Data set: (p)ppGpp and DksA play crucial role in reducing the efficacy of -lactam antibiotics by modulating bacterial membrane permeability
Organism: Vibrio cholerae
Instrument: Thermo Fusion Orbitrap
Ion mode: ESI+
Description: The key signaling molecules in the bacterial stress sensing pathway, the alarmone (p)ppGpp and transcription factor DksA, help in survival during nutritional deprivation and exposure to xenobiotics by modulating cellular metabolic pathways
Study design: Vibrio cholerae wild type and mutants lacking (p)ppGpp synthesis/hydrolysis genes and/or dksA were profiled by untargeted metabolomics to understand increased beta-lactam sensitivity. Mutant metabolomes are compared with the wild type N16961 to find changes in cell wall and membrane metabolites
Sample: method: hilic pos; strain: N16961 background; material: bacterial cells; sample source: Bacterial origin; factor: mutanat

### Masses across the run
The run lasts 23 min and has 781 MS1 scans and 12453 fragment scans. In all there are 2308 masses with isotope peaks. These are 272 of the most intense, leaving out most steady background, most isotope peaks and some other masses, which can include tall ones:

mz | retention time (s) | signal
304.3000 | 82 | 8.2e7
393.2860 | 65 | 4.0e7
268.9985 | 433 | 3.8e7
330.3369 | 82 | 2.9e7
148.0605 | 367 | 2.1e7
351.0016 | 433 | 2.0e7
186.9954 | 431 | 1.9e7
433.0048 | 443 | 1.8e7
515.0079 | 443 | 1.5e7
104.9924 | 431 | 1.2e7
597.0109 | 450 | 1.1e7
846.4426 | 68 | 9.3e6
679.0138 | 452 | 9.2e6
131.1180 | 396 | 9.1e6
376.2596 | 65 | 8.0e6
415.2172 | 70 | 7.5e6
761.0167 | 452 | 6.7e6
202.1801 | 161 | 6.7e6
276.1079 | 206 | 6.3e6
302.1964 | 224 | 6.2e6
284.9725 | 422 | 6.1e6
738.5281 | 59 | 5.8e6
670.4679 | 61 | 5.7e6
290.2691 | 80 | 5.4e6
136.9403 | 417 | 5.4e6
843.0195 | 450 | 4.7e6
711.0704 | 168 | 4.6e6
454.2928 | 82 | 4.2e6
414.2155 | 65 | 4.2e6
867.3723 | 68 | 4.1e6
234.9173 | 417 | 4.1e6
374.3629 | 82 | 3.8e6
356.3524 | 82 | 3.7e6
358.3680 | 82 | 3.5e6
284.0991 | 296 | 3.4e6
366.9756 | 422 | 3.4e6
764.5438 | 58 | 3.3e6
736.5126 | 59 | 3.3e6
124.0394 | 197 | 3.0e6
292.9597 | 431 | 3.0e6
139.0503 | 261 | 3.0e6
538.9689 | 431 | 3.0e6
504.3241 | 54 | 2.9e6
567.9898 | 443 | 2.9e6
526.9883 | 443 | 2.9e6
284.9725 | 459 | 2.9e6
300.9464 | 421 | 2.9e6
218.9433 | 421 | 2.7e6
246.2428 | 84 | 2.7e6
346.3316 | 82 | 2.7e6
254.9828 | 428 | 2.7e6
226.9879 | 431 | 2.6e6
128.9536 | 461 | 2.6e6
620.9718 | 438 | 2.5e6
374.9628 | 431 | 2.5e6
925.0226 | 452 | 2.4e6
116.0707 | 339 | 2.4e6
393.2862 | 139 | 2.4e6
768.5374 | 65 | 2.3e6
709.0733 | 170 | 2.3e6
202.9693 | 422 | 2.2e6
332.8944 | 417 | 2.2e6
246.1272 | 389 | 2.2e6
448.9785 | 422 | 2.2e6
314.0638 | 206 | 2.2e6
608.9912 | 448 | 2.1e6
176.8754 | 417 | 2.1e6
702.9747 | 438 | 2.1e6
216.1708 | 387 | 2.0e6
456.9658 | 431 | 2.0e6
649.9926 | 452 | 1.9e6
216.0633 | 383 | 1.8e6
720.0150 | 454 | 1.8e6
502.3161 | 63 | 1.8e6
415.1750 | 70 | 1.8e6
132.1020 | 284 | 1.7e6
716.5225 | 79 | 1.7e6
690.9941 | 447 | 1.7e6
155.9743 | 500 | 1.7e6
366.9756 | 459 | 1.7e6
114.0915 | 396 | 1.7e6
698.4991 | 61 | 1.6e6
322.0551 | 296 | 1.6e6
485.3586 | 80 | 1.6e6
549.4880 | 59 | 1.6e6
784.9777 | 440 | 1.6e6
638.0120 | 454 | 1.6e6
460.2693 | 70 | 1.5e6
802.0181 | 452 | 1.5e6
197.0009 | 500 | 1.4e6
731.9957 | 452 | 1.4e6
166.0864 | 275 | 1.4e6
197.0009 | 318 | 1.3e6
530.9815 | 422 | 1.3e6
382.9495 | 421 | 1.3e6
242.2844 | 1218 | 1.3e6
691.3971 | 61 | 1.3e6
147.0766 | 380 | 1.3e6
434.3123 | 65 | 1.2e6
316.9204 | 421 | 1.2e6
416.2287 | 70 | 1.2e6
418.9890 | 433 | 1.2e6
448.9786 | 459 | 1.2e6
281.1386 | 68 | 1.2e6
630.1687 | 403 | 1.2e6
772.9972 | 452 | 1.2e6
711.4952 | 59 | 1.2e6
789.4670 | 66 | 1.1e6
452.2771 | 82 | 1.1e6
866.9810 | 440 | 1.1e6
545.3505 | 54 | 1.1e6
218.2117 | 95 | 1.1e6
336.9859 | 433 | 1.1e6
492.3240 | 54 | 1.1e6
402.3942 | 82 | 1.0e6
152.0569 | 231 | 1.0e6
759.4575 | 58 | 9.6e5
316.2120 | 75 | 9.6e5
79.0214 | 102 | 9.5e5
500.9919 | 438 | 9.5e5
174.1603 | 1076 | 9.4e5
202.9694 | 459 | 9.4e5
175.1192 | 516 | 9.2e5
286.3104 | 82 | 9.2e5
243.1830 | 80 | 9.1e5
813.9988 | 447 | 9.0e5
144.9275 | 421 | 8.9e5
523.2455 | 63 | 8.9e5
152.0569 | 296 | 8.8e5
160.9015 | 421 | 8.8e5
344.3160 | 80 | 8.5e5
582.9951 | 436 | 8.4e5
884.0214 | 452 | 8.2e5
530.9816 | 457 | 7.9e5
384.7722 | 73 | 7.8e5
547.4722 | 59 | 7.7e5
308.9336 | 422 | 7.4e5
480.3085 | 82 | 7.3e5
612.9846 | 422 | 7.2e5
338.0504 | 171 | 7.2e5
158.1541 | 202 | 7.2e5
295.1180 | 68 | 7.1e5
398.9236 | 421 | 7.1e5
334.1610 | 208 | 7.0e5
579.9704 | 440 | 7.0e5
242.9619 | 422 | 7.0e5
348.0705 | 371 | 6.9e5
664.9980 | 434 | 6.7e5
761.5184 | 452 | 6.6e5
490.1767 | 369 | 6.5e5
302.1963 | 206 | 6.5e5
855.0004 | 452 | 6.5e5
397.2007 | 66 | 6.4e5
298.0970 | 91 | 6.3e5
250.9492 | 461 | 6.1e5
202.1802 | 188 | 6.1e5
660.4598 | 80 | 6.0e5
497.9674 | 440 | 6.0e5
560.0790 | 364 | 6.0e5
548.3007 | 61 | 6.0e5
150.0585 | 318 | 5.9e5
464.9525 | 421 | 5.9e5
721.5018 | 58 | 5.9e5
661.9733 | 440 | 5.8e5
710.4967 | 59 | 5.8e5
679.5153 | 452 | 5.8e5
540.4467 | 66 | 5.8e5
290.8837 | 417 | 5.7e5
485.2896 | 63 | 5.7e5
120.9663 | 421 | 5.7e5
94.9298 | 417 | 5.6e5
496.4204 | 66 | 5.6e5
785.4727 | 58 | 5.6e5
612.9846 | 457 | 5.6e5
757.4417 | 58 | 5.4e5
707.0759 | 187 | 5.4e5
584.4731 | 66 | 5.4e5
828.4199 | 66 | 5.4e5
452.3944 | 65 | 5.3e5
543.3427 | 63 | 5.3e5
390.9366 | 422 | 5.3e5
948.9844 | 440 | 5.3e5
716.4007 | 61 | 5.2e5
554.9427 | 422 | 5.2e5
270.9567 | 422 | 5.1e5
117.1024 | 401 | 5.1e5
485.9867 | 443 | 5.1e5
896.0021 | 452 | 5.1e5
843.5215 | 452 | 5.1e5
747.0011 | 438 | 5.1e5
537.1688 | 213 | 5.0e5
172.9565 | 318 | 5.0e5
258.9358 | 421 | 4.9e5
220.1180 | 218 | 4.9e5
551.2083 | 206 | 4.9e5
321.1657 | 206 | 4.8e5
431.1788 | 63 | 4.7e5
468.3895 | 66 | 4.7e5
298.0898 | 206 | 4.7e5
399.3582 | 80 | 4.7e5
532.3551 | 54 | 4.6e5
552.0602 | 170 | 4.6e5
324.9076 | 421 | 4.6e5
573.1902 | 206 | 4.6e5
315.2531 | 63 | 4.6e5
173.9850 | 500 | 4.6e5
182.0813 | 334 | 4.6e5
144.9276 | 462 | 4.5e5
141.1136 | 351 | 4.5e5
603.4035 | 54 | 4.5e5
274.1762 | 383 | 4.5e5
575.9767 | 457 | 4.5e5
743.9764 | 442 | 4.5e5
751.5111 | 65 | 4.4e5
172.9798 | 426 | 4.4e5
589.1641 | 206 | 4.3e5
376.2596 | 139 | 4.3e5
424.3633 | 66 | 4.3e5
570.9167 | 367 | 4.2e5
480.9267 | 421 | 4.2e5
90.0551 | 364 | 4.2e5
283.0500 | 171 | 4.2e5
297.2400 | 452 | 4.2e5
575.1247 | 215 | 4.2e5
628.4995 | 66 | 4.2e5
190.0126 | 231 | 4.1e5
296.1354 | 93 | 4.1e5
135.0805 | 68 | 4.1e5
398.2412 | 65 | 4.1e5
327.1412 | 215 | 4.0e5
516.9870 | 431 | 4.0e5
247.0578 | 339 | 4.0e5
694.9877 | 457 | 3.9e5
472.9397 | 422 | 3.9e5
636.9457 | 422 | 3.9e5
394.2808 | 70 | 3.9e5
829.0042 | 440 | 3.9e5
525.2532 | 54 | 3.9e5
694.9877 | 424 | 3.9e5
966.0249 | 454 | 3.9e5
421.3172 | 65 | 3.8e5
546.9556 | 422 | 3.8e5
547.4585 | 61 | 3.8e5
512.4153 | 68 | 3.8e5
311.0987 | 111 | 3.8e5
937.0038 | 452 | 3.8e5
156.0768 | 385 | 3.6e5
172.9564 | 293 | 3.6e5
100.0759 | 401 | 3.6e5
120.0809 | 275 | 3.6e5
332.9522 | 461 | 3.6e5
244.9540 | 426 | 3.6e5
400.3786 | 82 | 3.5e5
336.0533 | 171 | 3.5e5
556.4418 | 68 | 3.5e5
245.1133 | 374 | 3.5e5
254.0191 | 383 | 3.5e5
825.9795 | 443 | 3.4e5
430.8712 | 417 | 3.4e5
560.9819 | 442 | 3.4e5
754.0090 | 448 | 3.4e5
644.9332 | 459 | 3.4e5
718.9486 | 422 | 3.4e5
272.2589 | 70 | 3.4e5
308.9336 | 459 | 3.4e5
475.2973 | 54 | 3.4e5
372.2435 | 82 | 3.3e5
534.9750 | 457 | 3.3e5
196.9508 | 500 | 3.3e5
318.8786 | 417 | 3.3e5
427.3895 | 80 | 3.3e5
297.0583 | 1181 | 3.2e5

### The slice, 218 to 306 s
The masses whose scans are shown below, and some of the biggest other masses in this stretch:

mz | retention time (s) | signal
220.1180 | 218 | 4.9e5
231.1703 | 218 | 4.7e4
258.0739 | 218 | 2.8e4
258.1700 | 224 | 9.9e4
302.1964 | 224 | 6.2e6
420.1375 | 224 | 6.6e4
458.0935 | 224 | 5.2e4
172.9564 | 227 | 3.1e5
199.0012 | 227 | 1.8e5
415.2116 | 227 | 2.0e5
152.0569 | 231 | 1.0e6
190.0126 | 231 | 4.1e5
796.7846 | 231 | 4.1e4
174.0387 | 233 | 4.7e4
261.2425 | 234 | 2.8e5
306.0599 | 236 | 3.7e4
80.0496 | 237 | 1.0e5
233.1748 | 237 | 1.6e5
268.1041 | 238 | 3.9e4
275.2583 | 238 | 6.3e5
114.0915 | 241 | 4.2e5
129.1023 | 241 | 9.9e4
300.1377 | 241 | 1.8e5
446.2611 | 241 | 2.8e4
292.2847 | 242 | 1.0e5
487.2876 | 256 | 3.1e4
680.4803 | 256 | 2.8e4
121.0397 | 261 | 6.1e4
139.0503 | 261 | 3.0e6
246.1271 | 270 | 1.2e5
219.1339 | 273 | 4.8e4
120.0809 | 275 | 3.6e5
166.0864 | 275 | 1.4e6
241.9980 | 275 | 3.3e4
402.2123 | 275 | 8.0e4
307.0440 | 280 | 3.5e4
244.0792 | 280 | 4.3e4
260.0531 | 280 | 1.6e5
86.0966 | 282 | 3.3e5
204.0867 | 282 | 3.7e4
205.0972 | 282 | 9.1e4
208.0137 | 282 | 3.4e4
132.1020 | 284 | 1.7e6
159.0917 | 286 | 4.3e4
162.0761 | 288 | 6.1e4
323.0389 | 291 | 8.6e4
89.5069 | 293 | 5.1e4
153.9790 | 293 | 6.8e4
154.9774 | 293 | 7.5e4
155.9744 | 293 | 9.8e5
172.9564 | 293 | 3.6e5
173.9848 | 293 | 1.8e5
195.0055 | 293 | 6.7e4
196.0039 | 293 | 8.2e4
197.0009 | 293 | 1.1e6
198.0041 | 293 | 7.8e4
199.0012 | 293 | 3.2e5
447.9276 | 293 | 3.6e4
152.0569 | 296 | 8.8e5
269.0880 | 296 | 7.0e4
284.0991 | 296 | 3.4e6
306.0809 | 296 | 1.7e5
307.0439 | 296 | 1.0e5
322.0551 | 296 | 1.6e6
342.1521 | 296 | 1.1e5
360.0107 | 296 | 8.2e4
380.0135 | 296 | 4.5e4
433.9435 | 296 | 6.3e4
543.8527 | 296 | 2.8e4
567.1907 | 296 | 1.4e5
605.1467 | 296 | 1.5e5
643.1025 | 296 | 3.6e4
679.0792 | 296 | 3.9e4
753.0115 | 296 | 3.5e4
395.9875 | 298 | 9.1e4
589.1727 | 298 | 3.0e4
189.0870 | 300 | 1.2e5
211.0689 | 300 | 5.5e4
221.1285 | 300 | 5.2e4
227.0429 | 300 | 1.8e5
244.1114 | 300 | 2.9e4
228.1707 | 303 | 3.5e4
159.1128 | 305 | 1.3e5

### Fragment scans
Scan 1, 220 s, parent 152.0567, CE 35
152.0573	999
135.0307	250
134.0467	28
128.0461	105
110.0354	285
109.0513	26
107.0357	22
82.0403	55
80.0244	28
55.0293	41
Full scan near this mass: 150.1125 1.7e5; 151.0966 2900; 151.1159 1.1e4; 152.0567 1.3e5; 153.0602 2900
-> The ion is C5H6N5O+. Estimated probability 1.00.
Peak formulas, by exact mass:
152.0573 = precursor
135.0307 = C5H3N4O+ (NH3 lost)
134.0467 = C5H4N5+ (H2O lost)
110.0354 = C4H4N3O+ (CH2N2 lost)
109.0513 = C4H5N4+ (HNCO lost)
107.0357 = C4H3N4+ (CH3NO lost)
82.0403 = C3H4N3+ (C2H2N2O lost)
80.0244 = C3H2N3+ (C2H4N2O lost)
55.0293 = C2H3N2+ (C3H3N3O lost)

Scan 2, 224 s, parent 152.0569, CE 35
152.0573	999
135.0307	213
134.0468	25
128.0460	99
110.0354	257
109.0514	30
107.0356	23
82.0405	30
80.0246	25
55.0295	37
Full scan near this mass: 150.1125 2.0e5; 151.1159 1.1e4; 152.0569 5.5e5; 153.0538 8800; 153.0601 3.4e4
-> Level 2: guanine | C5H5N5O | [M+H]+ | Nc1nc2nc[nH]c2c(=O)[nH]1.
Peak formulas, by exact mass:
152.0573 = precursor
135.0307 = C5H3N4O+ (NH3 lost)
134.0468 = C5H4N5+ (H2O lost)
110.0354 = C4H4N3O+ (CH2N2 lost)
109.0514 = C4H5N4+ (HNCO lost)

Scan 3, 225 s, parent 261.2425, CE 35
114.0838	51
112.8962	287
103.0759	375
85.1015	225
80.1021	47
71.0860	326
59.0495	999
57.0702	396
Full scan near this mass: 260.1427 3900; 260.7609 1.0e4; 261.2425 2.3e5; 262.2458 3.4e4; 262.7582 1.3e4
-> C15H33O3+; most likely C15H32O3 as [M+H]+. No structure assigned. Estimated probability 0.97.
Peak formulas, by exact mass:
103.0759 = C5H11O2+ (C10H22O lost)
85.1015 = C6H13+ (C9H20O3 lost)
71.0860 = C5H11+ (C10H22O3 lost)
59.0495 = C3H7O+
57.0702 = C4H9+
Structure candidates for C15H32O3 [M+H]+, most likely first:
1-[2-(2-methoxyethoxy)ethoxy]decane, CCCCCCCCCCOCCOCCOC (0.45)
something else (0.55)

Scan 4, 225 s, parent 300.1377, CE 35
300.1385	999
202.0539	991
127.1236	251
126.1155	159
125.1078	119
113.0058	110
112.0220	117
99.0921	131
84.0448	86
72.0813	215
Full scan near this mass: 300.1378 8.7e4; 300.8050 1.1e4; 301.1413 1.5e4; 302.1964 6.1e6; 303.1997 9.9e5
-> Formula C13H21N3O3S ([M+H]+), rings plus double bonds: 5. No structure assigned.
Peak formulas, by exact mass:
300.1385 = precursor
202.0539 = C8H12NO3S+ (C5H10N2 lost)
127.1236 = C7H15N2+ (C6H7NO3S lost)
125.1078 = C7H13N2+ (C6H9NO3S lost)
113.0058 = C5H5OS+ (C8H17N3O2 lost)
112.0220 = C5H6NS+ (C8H16N2O3 lost)
99.0921 = C5H11N2+
84.0448 = C4H6NO+
72.0813 = C4H10N+

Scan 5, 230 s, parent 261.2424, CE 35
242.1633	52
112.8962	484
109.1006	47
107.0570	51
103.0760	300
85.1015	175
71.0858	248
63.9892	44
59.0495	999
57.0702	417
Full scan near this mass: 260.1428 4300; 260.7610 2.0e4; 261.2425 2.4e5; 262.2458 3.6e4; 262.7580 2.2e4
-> C15H33O3+; most likely C15H32O3 as [M+H]+. No structure assigned. Estimated probability 0.97. Class: Organooxygen compounds.
Peak formulas, by exact mass:
103.0760 = C5H11O2+ (C10H22O lost)
85.1015 = C6H13+ (C9H20O3 lost)
71.0858 = C5H11+ (C10H22O3 lost)
59.0495 = C3H7O+
57.0702 = C4H9+
Structure candidates for C15H32O3 [M+H]+, most likely first:
1-[2-(2-methoxyethoxy)ethoxy]decane, CCCCCCCCCCOCCOCCOC (0.45)
something else (0.55)

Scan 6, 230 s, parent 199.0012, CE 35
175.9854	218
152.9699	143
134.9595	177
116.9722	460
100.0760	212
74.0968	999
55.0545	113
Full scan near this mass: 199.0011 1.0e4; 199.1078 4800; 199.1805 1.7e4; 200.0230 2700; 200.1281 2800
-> Likely inorganic or metal-containing ion. Estimated probability 0.80. The spectrum may be mixed.

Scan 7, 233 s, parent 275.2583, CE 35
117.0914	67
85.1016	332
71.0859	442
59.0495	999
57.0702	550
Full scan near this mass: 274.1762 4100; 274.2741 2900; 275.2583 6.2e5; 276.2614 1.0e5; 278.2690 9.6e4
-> C16H35O3+; most likely C16H34O3 as [M+H]+. No structure assigned. Estimated probability 0.99.
Peak formulas, by exact mass:
117.0914 = C6H13O2+ (C10H22O lost)
85.1016 = C6H13+ (C10H22O3 lost)
71.0859 = C5H11+
59.0495 = C3H7O+
57.0702 = C4H9+
Structure candidates for C16H34O3 [M+H]+, most likely first:
1-(1-decoxypropan-2-yloxy)propan-2-ol, CCCCCCCCCCOCC(C)OCC(C)O (0.11)
CC(C)CCCC(C)CCOCC(C)OCC(C)O (in silico) (0.08)
something else (0.81)

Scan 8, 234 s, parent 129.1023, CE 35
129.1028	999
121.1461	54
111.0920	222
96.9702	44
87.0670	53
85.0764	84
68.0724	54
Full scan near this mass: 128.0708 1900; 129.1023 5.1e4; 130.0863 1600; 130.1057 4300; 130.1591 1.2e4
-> The ion is C6H13N2O+. Estimated probability 0.98.
Peak formulas, by exact mass:
129.1028 = precursor
111.0920 = C6H11N2+ (H2O lost)
85.0764 = C4H9N2+ (C2H4O lost)

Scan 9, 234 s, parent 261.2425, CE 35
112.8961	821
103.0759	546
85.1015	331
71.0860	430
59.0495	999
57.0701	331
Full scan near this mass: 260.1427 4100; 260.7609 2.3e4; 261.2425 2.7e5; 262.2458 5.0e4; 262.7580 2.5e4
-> C15H33O3+; most likely C15H32O3 as [M+H]+. No structure assigned. Estimated probability 0.97. Class: Organooxygen compounds.
Peak formulas, by exact mass:
103.0759 = C5H11O2+ (C10H22O lost)
85.1015 = C6H13+ (C9H20O3 lost)
71.0860 = C5H11+ (C10H22O3 lost)
59.0495 = C3H7O+
57.0701 = C4H9+
Structure candidates for C15H32O3 [M+H]+, most likely first:
1-[2-(2-methoxyethoxy)ethoxy]decane, CCCCCCCCCCOCCOCCOC (0.45)
something else (0.55)

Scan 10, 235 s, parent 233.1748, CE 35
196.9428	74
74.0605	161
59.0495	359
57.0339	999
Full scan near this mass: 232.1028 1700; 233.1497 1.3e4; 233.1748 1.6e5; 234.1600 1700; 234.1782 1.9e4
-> The ion is C12H25O4+. Estimated probability 0.96.
Peak formulas, by exact mass:
59.0495 = C3H7O+ (C9H18O3 lost)
57.0339 = C3H5O+ (C9H20O3 lost)
Structure candidates, most likely first:
Tetrapropylene glycol, CC(O)COC(C)COC(C)COC(C)CO as [M+H-H2O]+ (0.05)
CC=COCC(C)OCC(C)OCC(C)O as [M+H]+ (0.04)
CC=COC(C)COCC(C)OCC(C)O as [M+H]+ (in silico) (0.03)
something else (0.88)

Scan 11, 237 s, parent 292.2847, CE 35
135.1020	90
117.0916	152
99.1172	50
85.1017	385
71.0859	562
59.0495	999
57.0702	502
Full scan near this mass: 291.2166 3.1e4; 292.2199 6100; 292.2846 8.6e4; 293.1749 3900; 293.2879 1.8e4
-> C16H38NO3+; most likely C16H34O3 as [M+NH4]+. No structure assigned. Estimated probability 0.95.
Peak formulas, by exact mass:
135.1020 = C6H15O3+ (C10H23N lost)
117.0916 = C6H13O2+
99.1172 = C7H15+
85.1017 = C6H13+
71.0859 = C5H11+
59.0495 = C3H7O+
57.0702 = C4H9+

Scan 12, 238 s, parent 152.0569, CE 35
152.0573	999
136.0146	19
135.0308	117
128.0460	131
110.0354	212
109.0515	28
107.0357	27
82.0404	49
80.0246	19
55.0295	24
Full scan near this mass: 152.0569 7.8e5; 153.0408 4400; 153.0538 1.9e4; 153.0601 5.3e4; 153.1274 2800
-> Neutral formula C5H5N5O ([M+H]+); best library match guanine, SMILES Nc1nc2nc[nH]c2c(=O)[nH]1. A positional isomer or stereoisomer could give the same spectrum.
Peak formulas, by exact mass:
152.0573 = precursor
135.0308 = C5H3N4O+ (NH3 lost)
110.0354 = C4H4N3O+ (CH2N2 lost)
109.0515 = C4H5N4+ (HNCO lost)

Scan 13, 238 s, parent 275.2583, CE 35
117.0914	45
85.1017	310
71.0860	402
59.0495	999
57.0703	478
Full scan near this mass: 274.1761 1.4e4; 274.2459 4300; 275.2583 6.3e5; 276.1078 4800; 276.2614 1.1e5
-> C16H35O3+; most likely C16H34O3 as [M+H]+. No structure assigned. Estimated probability 0.99.
Peak formulas, by exact mass:
117.0914 = C6H13O2+ (C10H22O lost)
85.1017 = C6H13+ (C10H22O3 lost)
71.0860 = C5H11+
59.0495 = C3H7O+
57.0703 = C4H9+
Structure candidates for C16H34O3 [M+H]+, most likely first:
1-(1-decoxypropan-2-yloxy)propan-2-ol, CCCCCCCCCCOCC(C)OCC(C)O (0.11)
CC(C)CCCC(C)CCOCC(C)OCC(C)O (in silico) (0.08)
something else (0.81)

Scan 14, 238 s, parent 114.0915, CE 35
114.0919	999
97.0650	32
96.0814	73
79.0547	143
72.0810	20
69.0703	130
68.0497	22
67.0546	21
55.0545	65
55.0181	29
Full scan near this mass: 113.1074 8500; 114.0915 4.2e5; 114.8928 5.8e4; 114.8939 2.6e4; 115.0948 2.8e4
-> The ion is C6H12NO+. Estimated probability 1.00.
Peak formulas, by exact mass:
114.0919 = precursor
97.0650 = C6H9O+ (NH3 lost)
96.0814 = C6H10N+ (H2O lost)
79.0547 = C6H7+ (H2O + NH3 lost)
72.0810 = C4H10N+ (C2H2O lost)
69.0703 = C5H9+ (CH3NO lost)
68.0497 = C4H6N+ (C2H6O lost)
67.0546 = C5H7+ (CH5NO lost)
55.0545 = C4H7+ (C2H5NO lost)
55.0181 = C3H3O+ (C3H9N lost)

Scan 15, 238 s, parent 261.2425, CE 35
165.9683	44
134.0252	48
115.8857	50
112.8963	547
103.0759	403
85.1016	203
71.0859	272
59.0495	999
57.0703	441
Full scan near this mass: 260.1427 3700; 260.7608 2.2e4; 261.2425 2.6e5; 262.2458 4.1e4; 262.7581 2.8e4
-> C15H33O3+; most likely C15H32O3 as [M+H]+. No structure assigned. Estimated probability 0.97.
Peak formulas, by exact mass:
103.0759 = C5H11O2+ (C10H22O lost)
85.1016 = C6H13+ (C9H20O3 lost)
71.0859 = C5H11+ (C10H22O3 lost)
59.0495 = C3H7O+
57.0703 = C4H9+
Structure candidates for C15H32O3 [M+H]+, most likely first:
1-[2-(2-methoxyethoxy)ethoxy]decane, CCCCCCCCCCOCCOCCOC (0.45)
something else (0.55)

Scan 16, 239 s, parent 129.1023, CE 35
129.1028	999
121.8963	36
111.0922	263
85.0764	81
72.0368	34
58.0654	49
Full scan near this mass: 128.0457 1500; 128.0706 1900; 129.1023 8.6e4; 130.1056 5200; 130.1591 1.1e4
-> C6H13N2O+; most likely C6H12N2O as [M+H]+. No structure assigned. Estimated probability 0.81.
Peak formulas, by exact mass:
129.1028 = precursor
111.0922 = C6H11N2+ (H2O lost)
85.0764 = C4H9N2+ (C2H4O lost)
58.0654 = C3H8N+ (C3H5NO lost)

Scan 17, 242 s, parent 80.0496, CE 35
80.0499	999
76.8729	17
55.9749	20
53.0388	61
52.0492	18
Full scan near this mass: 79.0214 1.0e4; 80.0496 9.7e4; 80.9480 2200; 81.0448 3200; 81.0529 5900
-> The ion is C5H6N+. May be an in-source fragment. Estimated probability 1.00.
Peak formulas, by exact mass:
80.0499 = precursor
53.0388 = C4H5+ (HCN lost)

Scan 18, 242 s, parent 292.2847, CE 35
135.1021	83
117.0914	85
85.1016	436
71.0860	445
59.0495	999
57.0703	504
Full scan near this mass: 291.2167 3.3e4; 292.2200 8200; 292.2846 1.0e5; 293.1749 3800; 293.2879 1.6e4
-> C16H38NO3+; most likely C16H34O3 as [M+NH4]+. No structure assigned. Estimated probability 0.95.
Peak formulas, by exact mass:
135.1021 = C6H15O3+ (C10H23N lost)
117.0914 = C6H13O2+
85.1016 = C6H13+
71.0860 = C5H11+
59.0495 = C3H7O+
57.0703 = C4H9+

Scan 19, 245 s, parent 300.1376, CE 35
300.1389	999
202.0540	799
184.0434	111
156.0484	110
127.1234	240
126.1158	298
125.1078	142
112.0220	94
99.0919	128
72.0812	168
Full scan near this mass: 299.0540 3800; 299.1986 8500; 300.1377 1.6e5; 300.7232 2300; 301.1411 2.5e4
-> Tentative formulas, best first: C13H22N3O3S+ 0.88. Top candidate: [M+H]+ of C13H21N3O3S. If C13H22N3O3S+: peaks explained: 202.0540 C8H12NO3S+, 184.0434 C8H10NO2S+, 156.0484 C7H10NOS+, 127.1234 C7H15N2+, 125.1078 C7H13N2+, 112.0220 C5H6NS+, 99.0919 C5H11N2+, 72.0812 C4H10N+.

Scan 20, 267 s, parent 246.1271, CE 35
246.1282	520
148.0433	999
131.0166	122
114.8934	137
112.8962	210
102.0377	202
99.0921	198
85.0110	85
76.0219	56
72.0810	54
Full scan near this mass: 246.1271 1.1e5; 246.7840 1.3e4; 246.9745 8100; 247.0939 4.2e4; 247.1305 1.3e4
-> Tentative formulas, best first: C10H20N3O2S+ 0.75. Top candidate: [M+H]+ of C10H19N3O2S. If C10H20N3O2S+: assigned ions: 148.0433 C5H10NO2S+, 131.0166 C5H7O2S+, 102.0377 C4H8NS+, 99.0921 C5H11N2+, 85.0110 C4H5S+, 76.0219 C2H6NS+, 72.0810 C4H10N+.

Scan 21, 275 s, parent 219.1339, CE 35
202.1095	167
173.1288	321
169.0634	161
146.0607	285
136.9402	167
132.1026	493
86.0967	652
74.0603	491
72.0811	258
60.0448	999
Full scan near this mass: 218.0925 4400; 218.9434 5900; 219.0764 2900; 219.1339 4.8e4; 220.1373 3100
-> C9H19N2O4+; most likely C9H18N2O4 as [M+H]+. No structure assigned. Estimated probability 0.96.
Peak formulas, by exact mass:
173.1288 = C8H17N2O2+ (CH2O2 lost)
132.1026 = C6H14NO2+ (C3H5NO2 lost)
86.0967 = C5H12N+ (C4H7NO4 lost)
74.0603 = C3H8NO+ (C6H11NO3 lost)
72.0811 = C4H10N+ (C5H9NO4 lost)
60.0448 = C2H6NO+ (C7H13NO3 lost)

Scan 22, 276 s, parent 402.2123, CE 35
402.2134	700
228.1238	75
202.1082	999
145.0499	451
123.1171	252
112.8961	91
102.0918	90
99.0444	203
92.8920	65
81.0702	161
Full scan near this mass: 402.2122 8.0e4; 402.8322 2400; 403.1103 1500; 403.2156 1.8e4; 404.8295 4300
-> The ion is C19H32NO8+. Estimated probability 0.98. Class: Carboxylic acids and derivatives.
Peak formulas, by exact mass:
402.2134 = precursor
228.1238 = C11H18NO4+ (C8H14O4 lost)
202.1082 = C9H16NO4+
145.0499 = C6H9O4+
123.1171 = C9H15+
102.0918 = C5H12NO+
99.0444 = C5H7O2+
81.0702 = C6H9+

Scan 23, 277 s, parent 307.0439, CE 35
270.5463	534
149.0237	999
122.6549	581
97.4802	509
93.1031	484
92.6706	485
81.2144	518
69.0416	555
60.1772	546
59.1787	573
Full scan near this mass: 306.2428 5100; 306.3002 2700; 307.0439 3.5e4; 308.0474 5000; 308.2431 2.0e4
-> Best ion formula, uncertain: C10H12KN4O5+. Another ion of the same compound would help confirm this. Some main peaks are unassigned, so the spectrum may be mixed.

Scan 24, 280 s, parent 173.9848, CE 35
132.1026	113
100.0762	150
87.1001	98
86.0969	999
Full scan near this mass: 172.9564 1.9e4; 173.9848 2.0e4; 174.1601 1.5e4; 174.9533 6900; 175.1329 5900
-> No confident match or formula. The spectrum may be mixed.

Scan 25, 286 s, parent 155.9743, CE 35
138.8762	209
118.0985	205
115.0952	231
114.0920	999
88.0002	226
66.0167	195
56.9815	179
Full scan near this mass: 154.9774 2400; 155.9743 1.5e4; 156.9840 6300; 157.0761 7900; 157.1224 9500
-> Unknown.

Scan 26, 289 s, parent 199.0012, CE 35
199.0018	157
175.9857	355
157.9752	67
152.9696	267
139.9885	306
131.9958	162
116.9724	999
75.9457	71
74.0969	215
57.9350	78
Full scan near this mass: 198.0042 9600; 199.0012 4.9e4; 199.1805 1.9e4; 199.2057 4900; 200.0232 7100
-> Likely inorganic or metal-containing ion. Estimated probability 0.80.

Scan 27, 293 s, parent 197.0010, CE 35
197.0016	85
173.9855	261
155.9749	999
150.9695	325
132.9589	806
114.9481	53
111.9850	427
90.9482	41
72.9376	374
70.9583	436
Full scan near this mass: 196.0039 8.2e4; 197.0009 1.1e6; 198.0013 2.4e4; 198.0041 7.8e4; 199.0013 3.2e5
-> Likely inorganic or metal-containing ion. Estimated probability 0.80.

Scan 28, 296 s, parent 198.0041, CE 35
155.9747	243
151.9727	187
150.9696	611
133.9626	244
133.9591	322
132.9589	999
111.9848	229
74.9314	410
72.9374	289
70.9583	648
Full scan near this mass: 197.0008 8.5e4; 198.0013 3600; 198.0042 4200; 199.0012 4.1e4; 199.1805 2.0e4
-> Likely inorganic or metal-containing ion. Estimated probability 0.80. The spectrum may be mixed.

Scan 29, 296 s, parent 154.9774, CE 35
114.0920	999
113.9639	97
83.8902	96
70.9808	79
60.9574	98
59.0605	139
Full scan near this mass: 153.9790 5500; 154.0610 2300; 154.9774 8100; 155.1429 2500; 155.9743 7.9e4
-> No confident match or formula.

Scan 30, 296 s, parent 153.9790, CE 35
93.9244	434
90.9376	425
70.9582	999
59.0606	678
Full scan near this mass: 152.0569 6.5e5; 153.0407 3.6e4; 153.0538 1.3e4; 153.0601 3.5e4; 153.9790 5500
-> Likely inorganic or metal-containing ion. Estimated probability 0.65.

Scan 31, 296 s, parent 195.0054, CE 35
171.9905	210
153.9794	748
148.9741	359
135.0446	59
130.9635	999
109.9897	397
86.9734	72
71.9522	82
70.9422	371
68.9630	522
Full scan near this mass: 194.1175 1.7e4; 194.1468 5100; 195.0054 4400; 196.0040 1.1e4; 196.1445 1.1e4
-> Likely inorganic or metal-containing ion. Estimated probability 0.80.

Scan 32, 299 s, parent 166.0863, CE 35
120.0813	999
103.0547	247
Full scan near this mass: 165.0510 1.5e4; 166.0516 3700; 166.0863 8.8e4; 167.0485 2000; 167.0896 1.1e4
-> Best structure, with high confidence: Phenylalanine, NC(Cc1ccccc1)C(=O)O (C9H11NO2, [M+H]+). Estimated probability 0.95.
Peak formulas, by exact mass:
120.0813 = C8H10N+ phenylalanine immonium
103.0547 = C8H7+ (CH5NO2 lost)
Structure candidates for C9H11NO2 [M+H]+, most likely first:
Phenylalanine, NC(Cc1ccccc1)C(=O)O (0.95)
something else (0.05)

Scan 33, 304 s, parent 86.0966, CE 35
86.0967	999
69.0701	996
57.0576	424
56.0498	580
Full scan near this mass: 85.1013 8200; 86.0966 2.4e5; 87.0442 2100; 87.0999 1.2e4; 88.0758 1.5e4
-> C5H12N+; most likely C5H11N as [M+H]+. No structure assigned. Estimated probability 0.90.
Peak formulas, by exact mass:
86.0967 = precursor
69.0701 = C5H9+ (NH3 lost)
56.0498 = C3H6N+ (C2H6 lost)
Structure candidates for C5H11N [M+H]+, most likely first:
pentan-2-imine, CCCC(C)=N (0.06)
2-methylbutan-1-imine, CCC(C)C=N (0.06)
something else (0.88)

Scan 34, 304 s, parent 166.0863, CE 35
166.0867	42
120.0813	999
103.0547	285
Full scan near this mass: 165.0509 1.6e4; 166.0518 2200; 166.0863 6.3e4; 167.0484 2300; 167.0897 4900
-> C9H12NO2+; most likely C9H11NO2 as [M+H]+. No structure assigned. Estimated probability 0.96.
Peak formulas, by exact mass:
166.0867 = precursor
120.0813 = C8H10N+ (CH2O2 lost)
103.0547 = C8H7+ (CH5NO2 lost)
Structure candidates for C9H11NO2 [M+H]+, most likely first:
Phenylalanine, NC(Cc1ccccc1)C(=O)O (0.37)
Atrolactamide, CC(O)(C(N)=O)c1ccccc1 (0.03)
something else (0.60)

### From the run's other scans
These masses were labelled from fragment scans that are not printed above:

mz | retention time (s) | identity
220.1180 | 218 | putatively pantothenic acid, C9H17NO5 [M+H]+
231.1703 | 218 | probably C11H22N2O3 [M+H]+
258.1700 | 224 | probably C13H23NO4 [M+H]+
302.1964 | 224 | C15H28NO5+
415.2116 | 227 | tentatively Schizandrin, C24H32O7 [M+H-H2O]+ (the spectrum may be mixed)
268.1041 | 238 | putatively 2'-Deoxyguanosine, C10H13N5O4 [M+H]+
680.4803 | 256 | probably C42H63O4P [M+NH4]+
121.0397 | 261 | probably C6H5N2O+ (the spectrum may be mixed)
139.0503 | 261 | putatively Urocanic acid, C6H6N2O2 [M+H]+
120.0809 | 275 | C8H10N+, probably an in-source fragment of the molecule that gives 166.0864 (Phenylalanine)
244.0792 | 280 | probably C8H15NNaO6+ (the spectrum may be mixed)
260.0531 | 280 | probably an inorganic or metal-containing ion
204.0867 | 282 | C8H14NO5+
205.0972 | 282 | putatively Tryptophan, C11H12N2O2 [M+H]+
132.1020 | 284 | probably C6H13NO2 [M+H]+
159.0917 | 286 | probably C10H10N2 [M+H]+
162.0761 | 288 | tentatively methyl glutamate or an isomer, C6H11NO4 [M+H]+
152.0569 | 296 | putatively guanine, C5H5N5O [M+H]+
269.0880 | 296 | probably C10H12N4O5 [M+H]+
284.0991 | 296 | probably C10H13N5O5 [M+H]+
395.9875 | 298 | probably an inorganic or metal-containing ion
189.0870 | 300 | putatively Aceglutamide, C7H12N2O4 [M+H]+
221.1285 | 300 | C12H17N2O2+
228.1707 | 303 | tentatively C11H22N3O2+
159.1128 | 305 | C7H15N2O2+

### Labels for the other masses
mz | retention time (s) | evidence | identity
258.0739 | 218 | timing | probably [M+K]+ of the molecule that gives 220.1180 (putatively pantothenic acid)
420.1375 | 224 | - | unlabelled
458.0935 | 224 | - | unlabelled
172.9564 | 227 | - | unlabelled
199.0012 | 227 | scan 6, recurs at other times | probably an inorganic or metal-containing ion (perhaps background, or a peak's tail)
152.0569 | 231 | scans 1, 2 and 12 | putatively guanine, C5H5N5O [M+H]+
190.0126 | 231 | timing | probably [M+K]+ of the molecule that gives 152.0569 (putatively guanine)
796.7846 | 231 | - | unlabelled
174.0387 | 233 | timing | probably [M+Na]+ of the molecule that gives 152.0569 (putatively guanine)
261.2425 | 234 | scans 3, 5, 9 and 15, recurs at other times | probably C15H32O3 [M+H]+ (perhaps background, or a peak's tail)
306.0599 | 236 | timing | probably [M+K]+ of the molecule that gives 268.1041 (putatively 2'-Deoxyguanosine)
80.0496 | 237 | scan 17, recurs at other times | C5H6N+ (perhaps background, or a peak's tail)
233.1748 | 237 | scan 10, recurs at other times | C12H25O4+ (perhaps background, or a peak's tail)
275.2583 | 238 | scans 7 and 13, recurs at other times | probably C16H34O3 [M+H]+ (perhaps background, or a peak's tail)
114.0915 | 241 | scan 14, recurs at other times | C6H12NO+ (perhaps background, or a peak's tail)
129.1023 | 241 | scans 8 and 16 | probably C6H12N2O [M+H]+
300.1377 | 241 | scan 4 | probably C13H21N3O3S [M+H]+
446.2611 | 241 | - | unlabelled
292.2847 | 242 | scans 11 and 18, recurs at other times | probably C16H34O3 [M+NH4]+ (perhaps background, or a peak's tail)
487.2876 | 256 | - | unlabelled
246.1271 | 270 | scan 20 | unlabelled
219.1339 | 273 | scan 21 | probably C9H18N2O4 [M+H]+
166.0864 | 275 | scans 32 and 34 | Phenylalanine, C9H11NO2 [M+H]+
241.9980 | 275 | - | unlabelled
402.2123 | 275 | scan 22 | C19H32NO8+
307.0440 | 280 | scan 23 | tentatively C10H12KN4O5+ (the spectrum may be mixed)
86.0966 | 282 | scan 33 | probably C5H11N [M+H]+
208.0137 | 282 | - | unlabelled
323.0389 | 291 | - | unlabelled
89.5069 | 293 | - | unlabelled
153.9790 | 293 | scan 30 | probably an inorganic or metal-containing ion
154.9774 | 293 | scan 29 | unlabelled
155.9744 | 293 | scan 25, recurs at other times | unlabelled (perhaps background, or a peak's tail)
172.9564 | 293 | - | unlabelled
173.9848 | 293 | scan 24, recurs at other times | unlabelled (perhaps background, or a peak's tail)
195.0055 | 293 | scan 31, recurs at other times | probably an inorganic or metal-containing ion (perhaps background, or a peak's tail)
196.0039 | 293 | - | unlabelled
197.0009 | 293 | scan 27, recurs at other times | probably an inorganic or metal-containing ion (perhaps background, or a peak's tail)
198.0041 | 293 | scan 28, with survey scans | probably an isotope peak of 197.0009
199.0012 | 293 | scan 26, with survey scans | probably an isotope peak of 197.0009
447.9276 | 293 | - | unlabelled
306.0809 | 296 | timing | probably [M+Na]+ of the molecule that gives 284.0991 (C10H13N5O5)
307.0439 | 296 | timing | probably [M+K]+ of the molecule that gives 269.0880 (C10H12N4O5)
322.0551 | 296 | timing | probably [M+K]+ of the molecule that gives 284.0991 (C10H13N5O5)
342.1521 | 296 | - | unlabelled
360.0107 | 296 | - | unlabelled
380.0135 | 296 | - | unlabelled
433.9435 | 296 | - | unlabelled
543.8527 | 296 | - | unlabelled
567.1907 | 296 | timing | probably [2M+H]+ of the molecule that gives 284.0991 (C10H13N5O5)
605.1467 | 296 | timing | probably [2M+K]+ of the molecule that gives 284.0991 (C10H13N5O5)
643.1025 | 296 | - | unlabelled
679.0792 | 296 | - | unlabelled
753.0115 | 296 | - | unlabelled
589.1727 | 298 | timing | probably [2M+Na]+ of the molecule that gives 284.0991 (C10H13N5O5)
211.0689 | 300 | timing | probably [M+Na]+ of the molecule that gives 189.0870 (putatively Aceglutamide)
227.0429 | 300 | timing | probably [M+K]+ of the molecule that gives 189.0870 (putatively Aceglutamide)
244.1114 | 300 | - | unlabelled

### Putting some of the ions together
- At 218 s, 2 masses probably come from one molecule, putatively pantothenic acid (C9H17NO5): 220.1180 [M+H]+ and 258.0739 [M+K]+.
- At 231 s, 3 masses probably come from one molecule, putatively guanine (C5H5N5O): 152.0569 [M+H]+, 174.0387 [M+Na]+ and 190.0126 [M+K]+.
- At 238 s, 2 masses probably come from one molecule, putatively 2'-Deoxyguanosine (C10H13N5O4): 268.1041 [M+H]+ and 306.0599 [M+K]+.
- At 275 s, 2 masses probably come from one molecule, Phenylalanine (C9H11NO2): 166.0864 [M+H]+ and 120.0809 fragment.
- At 296 s, 6 masses probably come from one molecule, C10H13N5O5: 284.0991 [M+H]+, 306.0809 [M+Na]+, 322.0551 [M+K]+, 567.1907 [2M+H]+, 589.1727 [2M+Na]+ and 605.1467 [2M+K]+.
- At 296 s, 2 masses probably come from one molecule, C10H12N4O5: 269.0880 [M+H]+ and 307.0439 [M+K]+.
- At 300 s, 3 masses probably come from one molecule, putatively Aceglutamide (C7H12N2O4): 189.0870 [M+H]+, 211.0689 [M+Na]+ and 227.0429 [M+K]+.